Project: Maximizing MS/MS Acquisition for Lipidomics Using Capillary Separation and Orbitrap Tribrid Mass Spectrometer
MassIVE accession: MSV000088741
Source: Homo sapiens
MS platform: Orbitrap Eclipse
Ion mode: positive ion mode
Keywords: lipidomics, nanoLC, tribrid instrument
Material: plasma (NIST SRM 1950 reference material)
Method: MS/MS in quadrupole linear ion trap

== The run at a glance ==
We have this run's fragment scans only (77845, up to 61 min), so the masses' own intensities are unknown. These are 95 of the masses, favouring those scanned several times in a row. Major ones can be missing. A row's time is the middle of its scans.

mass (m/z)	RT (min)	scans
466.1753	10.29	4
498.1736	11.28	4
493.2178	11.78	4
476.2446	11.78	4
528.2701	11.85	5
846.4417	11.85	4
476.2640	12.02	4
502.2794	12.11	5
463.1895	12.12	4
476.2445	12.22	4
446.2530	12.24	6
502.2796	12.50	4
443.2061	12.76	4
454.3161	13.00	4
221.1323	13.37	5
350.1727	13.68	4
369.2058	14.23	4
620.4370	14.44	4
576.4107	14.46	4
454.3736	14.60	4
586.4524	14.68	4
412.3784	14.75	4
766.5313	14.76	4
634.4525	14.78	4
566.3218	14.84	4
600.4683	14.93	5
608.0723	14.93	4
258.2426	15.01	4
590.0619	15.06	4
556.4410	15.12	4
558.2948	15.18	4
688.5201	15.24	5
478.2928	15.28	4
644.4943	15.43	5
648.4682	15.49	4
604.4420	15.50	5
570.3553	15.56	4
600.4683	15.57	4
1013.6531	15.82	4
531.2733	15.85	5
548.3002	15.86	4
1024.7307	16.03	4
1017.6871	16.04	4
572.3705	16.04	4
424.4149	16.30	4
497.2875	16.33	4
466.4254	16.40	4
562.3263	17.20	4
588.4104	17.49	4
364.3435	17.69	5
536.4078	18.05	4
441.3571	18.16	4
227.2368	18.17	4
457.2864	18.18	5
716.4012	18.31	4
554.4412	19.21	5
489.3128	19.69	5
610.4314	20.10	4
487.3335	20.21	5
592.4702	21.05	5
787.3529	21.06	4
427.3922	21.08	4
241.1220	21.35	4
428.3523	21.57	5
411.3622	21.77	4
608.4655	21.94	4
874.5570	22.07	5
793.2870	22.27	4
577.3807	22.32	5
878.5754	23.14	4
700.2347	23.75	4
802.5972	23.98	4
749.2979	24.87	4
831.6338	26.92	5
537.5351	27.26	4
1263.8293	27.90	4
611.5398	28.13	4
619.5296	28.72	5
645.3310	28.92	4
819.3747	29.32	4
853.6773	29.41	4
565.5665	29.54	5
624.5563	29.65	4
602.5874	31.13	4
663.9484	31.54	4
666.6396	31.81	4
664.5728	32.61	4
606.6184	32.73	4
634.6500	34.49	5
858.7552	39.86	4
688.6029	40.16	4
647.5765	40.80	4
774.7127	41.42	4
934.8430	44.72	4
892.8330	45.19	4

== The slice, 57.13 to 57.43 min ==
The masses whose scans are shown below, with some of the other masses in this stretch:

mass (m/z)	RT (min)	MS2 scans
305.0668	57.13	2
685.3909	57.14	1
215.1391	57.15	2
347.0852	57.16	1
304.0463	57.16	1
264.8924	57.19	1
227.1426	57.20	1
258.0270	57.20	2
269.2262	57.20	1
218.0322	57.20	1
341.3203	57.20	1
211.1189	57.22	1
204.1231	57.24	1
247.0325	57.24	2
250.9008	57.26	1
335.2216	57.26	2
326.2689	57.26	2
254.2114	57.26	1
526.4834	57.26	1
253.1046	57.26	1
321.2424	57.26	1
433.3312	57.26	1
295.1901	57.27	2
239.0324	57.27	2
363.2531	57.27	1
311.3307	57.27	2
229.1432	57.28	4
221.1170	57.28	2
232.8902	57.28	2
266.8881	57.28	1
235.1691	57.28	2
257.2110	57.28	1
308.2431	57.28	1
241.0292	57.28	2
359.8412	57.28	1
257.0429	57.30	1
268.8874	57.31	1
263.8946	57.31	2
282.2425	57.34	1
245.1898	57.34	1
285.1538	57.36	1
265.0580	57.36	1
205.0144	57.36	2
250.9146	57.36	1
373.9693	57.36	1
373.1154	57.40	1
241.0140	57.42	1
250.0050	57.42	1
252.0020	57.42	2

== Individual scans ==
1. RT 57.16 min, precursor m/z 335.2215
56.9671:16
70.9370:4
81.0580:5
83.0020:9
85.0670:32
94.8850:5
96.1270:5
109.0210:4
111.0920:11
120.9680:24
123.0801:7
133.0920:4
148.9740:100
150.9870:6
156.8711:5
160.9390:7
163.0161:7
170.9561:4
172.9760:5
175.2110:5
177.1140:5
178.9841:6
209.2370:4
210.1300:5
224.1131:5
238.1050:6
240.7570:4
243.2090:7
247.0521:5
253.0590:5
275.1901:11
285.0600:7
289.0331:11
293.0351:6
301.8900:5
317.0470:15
Tentative composition C20H31O4+. Much of the strong signal is not assigned to this ion.

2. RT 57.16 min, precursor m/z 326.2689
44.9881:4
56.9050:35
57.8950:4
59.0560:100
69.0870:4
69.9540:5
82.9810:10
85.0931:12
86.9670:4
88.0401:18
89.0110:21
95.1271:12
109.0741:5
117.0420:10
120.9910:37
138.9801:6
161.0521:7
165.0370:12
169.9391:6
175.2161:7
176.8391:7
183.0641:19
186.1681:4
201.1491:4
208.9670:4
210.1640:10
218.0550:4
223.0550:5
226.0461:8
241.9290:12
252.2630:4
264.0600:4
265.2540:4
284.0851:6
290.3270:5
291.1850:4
Tentative composition C19H36NO3+. Much of the strong signal is not assigned to this ion.

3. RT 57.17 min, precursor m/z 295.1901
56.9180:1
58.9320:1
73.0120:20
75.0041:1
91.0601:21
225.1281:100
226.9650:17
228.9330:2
Reads as siloxane background ion. A better scan would help confirm this. Estimated probability 0.93.

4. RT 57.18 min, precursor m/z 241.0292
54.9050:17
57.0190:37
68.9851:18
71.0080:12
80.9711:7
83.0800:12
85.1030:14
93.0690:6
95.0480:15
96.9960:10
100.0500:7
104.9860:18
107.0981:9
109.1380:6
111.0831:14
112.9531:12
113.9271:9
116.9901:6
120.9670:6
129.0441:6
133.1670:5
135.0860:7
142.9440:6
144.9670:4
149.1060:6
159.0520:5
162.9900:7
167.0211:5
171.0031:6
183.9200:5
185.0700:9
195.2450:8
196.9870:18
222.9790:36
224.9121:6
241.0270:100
No formula scored well. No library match.

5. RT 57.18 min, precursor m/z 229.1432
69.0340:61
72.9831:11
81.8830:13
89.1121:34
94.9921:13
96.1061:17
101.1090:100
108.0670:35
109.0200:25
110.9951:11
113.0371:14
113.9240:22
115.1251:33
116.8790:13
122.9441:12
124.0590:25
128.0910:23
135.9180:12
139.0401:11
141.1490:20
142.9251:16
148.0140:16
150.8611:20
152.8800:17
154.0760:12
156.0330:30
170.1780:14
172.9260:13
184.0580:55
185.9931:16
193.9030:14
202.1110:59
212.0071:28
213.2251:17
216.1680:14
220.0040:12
Tentative composition C12H21O4+. Another ion of the same compound would help confirm this. Much of the strong signal is not assigned to this ion.

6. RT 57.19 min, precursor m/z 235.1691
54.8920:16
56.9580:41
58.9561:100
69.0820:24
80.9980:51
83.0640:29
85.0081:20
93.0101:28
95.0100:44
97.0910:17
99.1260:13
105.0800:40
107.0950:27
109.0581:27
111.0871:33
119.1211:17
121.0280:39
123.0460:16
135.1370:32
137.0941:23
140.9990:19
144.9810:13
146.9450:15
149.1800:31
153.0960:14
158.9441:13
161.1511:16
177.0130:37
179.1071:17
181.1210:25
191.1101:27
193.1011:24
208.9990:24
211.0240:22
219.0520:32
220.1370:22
Tentative composition C15H23O2+. Much of the strong signal is not assigned to this ion.

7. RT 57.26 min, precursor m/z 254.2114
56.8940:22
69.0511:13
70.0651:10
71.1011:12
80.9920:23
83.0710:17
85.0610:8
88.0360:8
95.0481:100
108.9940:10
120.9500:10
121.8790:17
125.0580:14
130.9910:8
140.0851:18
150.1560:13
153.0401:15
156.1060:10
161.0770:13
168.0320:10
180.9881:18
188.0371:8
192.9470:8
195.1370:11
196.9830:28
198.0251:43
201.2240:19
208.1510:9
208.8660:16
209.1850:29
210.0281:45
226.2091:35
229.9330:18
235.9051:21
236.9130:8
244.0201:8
Tentative composition C15H28NO2+. Much of the strong signal is not assigned to this ion.

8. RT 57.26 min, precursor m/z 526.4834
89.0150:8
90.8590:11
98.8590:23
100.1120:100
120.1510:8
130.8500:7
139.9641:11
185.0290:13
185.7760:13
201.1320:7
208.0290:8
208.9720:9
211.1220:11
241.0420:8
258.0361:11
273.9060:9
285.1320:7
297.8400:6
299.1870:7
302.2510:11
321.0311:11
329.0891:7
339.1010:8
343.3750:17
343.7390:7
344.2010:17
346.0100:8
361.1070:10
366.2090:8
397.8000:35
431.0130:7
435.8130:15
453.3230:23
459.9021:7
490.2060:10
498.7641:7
Tentative composition C32H64NO4+.

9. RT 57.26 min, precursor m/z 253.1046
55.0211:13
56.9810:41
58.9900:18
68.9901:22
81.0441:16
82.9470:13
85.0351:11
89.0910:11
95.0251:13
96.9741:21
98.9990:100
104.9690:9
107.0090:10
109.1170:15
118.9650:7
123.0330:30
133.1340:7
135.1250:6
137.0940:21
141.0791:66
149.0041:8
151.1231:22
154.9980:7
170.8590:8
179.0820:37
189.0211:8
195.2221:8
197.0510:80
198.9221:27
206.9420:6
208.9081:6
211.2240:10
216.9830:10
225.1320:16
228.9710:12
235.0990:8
No formula scored well. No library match.

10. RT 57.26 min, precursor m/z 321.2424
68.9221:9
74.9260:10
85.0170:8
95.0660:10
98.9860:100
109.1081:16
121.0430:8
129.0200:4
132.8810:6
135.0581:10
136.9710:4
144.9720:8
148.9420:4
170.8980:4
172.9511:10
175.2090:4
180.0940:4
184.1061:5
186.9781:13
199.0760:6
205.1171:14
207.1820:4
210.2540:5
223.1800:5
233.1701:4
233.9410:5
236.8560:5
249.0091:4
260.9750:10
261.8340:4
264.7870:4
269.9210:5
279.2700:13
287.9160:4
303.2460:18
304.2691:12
Tentative composition C20H33O3+. Much of the strong signal is not assigned to this ion.

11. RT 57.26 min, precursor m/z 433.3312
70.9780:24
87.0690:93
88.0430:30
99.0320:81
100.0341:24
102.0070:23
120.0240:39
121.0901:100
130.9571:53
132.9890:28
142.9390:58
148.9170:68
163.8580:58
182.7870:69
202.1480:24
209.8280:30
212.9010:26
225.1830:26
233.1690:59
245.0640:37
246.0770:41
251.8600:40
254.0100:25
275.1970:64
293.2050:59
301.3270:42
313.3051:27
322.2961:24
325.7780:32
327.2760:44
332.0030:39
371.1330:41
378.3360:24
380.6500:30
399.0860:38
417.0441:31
Tentative composition C27H45O4+. Much of the strong signal is not assigned to this ion.

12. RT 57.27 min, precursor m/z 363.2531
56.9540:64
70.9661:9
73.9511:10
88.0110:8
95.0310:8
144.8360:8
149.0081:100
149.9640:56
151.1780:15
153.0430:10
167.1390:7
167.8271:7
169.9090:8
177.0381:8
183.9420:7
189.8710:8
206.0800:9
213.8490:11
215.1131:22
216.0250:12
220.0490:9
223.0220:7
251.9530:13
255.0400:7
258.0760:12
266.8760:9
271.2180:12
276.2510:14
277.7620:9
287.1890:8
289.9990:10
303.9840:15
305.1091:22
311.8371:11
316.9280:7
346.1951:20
Tentative composition C22H35O4+. Much of the strong signal is not assigned to this ion.

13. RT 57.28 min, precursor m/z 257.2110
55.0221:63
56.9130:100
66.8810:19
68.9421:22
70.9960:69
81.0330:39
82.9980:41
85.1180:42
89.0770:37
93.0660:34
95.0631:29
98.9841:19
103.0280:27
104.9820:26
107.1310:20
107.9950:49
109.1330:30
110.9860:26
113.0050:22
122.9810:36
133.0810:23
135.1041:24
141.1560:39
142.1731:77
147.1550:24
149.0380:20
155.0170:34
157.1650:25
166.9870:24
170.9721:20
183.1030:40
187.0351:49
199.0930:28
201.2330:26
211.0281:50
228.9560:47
No formula scored well. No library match.

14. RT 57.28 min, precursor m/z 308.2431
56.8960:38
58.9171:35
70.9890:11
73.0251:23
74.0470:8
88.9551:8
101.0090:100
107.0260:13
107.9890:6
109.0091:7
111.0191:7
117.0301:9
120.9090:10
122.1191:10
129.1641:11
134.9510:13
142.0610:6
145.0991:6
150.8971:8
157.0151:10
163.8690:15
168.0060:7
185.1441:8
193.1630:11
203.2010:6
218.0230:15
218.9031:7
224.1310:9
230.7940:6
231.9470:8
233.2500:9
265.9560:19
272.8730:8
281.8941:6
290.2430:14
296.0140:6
No formula scored well. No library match.

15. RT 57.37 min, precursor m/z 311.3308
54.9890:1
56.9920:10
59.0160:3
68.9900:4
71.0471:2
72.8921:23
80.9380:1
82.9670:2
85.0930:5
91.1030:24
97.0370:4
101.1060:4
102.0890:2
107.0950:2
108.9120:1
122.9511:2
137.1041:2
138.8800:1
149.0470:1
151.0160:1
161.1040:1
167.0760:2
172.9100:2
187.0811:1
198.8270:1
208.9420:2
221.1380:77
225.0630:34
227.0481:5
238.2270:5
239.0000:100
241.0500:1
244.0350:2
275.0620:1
Reads as siloxane background ion. A better scan would help confirm this. Estimated probability 0.93.

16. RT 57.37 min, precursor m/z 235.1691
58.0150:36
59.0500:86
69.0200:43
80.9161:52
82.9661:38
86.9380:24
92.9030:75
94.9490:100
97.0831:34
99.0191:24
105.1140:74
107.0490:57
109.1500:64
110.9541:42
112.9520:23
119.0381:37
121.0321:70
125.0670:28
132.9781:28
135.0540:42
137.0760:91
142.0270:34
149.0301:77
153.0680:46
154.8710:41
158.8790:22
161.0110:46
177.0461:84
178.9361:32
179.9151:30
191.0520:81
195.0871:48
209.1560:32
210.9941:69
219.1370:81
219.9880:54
Tentative composition C15H23O2+. Much of the strong signal is not assigned to this ion.

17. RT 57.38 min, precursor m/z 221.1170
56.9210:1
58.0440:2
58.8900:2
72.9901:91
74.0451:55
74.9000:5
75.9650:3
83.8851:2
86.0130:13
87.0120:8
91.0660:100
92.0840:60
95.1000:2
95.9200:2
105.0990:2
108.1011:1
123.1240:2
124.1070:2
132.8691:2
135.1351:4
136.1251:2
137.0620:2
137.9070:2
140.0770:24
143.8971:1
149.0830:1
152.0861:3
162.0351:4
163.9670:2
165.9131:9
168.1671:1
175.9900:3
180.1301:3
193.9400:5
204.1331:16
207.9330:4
Tentative composition C13H17O3+. May be an in-source fragment. Much of the strong signal is not assigned to this ion.

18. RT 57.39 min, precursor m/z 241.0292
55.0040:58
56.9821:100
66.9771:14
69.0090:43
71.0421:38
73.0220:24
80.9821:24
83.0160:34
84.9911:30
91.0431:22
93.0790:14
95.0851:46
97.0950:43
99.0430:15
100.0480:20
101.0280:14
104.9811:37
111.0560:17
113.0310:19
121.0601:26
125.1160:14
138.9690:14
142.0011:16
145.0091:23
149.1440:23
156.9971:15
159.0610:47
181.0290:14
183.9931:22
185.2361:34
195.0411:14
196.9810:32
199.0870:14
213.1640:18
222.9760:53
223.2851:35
No formula scored well. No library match.

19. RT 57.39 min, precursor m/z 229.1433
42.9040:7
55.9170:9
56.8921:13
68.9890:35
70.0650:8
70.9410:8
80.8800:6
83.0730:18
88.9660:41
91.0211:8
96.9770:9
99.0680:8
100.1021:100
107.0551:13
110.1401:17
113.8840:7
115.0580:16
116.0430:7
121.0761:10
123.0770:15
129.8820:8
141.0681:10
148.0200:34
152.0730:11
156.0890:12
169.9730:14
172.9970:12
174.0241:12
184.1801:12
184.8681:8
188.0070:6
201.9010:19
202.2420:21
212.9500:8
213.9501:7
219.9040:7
No formula scored well. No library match.

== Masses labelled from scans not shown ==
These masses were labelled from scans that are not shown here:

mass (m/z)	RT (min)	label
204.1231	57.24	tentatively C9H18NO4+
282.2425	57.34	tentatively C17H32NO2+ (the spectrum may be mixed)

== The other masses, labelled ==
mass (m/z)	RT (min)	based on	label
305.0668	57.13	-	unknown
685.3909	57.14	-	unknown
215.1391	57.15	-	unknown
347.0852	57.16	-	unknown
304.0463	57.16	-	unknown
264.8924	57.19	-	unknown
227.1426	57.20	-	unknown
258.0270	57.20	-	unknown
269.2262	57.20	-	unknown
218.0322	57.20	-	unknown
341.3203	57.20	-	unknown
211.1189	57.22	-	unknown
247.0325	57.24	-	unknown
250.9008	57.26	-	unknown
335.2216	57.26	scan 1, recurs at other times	tentatively C20H31O4+ (the spectrum may be mixed) (perhaps background, or a peak's tail)
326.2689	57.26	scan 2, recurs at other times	tentatively C19H36NO3+ (the spectrum may be mixed) (perhaps background, or a peak's tail)
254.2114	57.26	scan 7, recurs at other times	tentatively C15H28NO2+ (the spectrum may be mixed) (perhaps background, or a peak's tail)
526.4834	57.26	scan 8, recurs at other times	tentatively C32H64NO4+ (perhaps background, or a peak's tail)
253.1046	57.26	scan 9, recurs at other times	unknown (perhaps background, or a peak's tail)
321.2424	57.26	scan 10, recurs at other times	tentatively C20H33O3+ (the spectrum may be mixed) (perhaps background, or a peak's tail)
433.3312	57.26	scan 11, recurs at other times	tentatively C27H45O4+ (the spectrum may be mixed) (perhaps background, or a peak's tail)
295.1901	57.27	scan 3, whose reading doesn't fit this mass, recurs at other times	unknown (perhaps background, or a peak's tail)
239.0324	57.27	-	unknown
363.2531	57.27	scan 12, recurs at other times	tentatively C22H35O4+ (the spectrum may be mixed) (perhaps background, or a peak's tail)
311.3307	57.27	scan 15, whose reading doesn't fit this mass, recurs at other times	unknown (perhaps background, or a peak's tail)
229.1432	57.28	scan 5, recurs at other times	tentatively C12H21O4+ (the spectrum may be mixed) (perhaps background, or a peak's tail)
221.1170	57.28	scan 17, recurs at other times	tentatively C13H17O3+ (the spectrum may be mixed) (perhaps background, or a peak's tail)
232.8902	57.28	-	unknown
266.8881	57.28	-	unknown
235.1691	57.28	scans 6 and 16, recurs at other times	tentatively C15H23O2+ (the spectrum may be mixed) (perhaps background, or a peak's tail)
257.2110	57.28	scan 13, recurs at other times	unknown (perhaps background, or a peak's tail)
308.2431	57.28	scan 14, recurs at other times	unknown (perhaps background, or a peak's tail)
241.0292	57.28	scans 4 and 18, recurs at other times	unknown (perhaps background, or a peak's tail)
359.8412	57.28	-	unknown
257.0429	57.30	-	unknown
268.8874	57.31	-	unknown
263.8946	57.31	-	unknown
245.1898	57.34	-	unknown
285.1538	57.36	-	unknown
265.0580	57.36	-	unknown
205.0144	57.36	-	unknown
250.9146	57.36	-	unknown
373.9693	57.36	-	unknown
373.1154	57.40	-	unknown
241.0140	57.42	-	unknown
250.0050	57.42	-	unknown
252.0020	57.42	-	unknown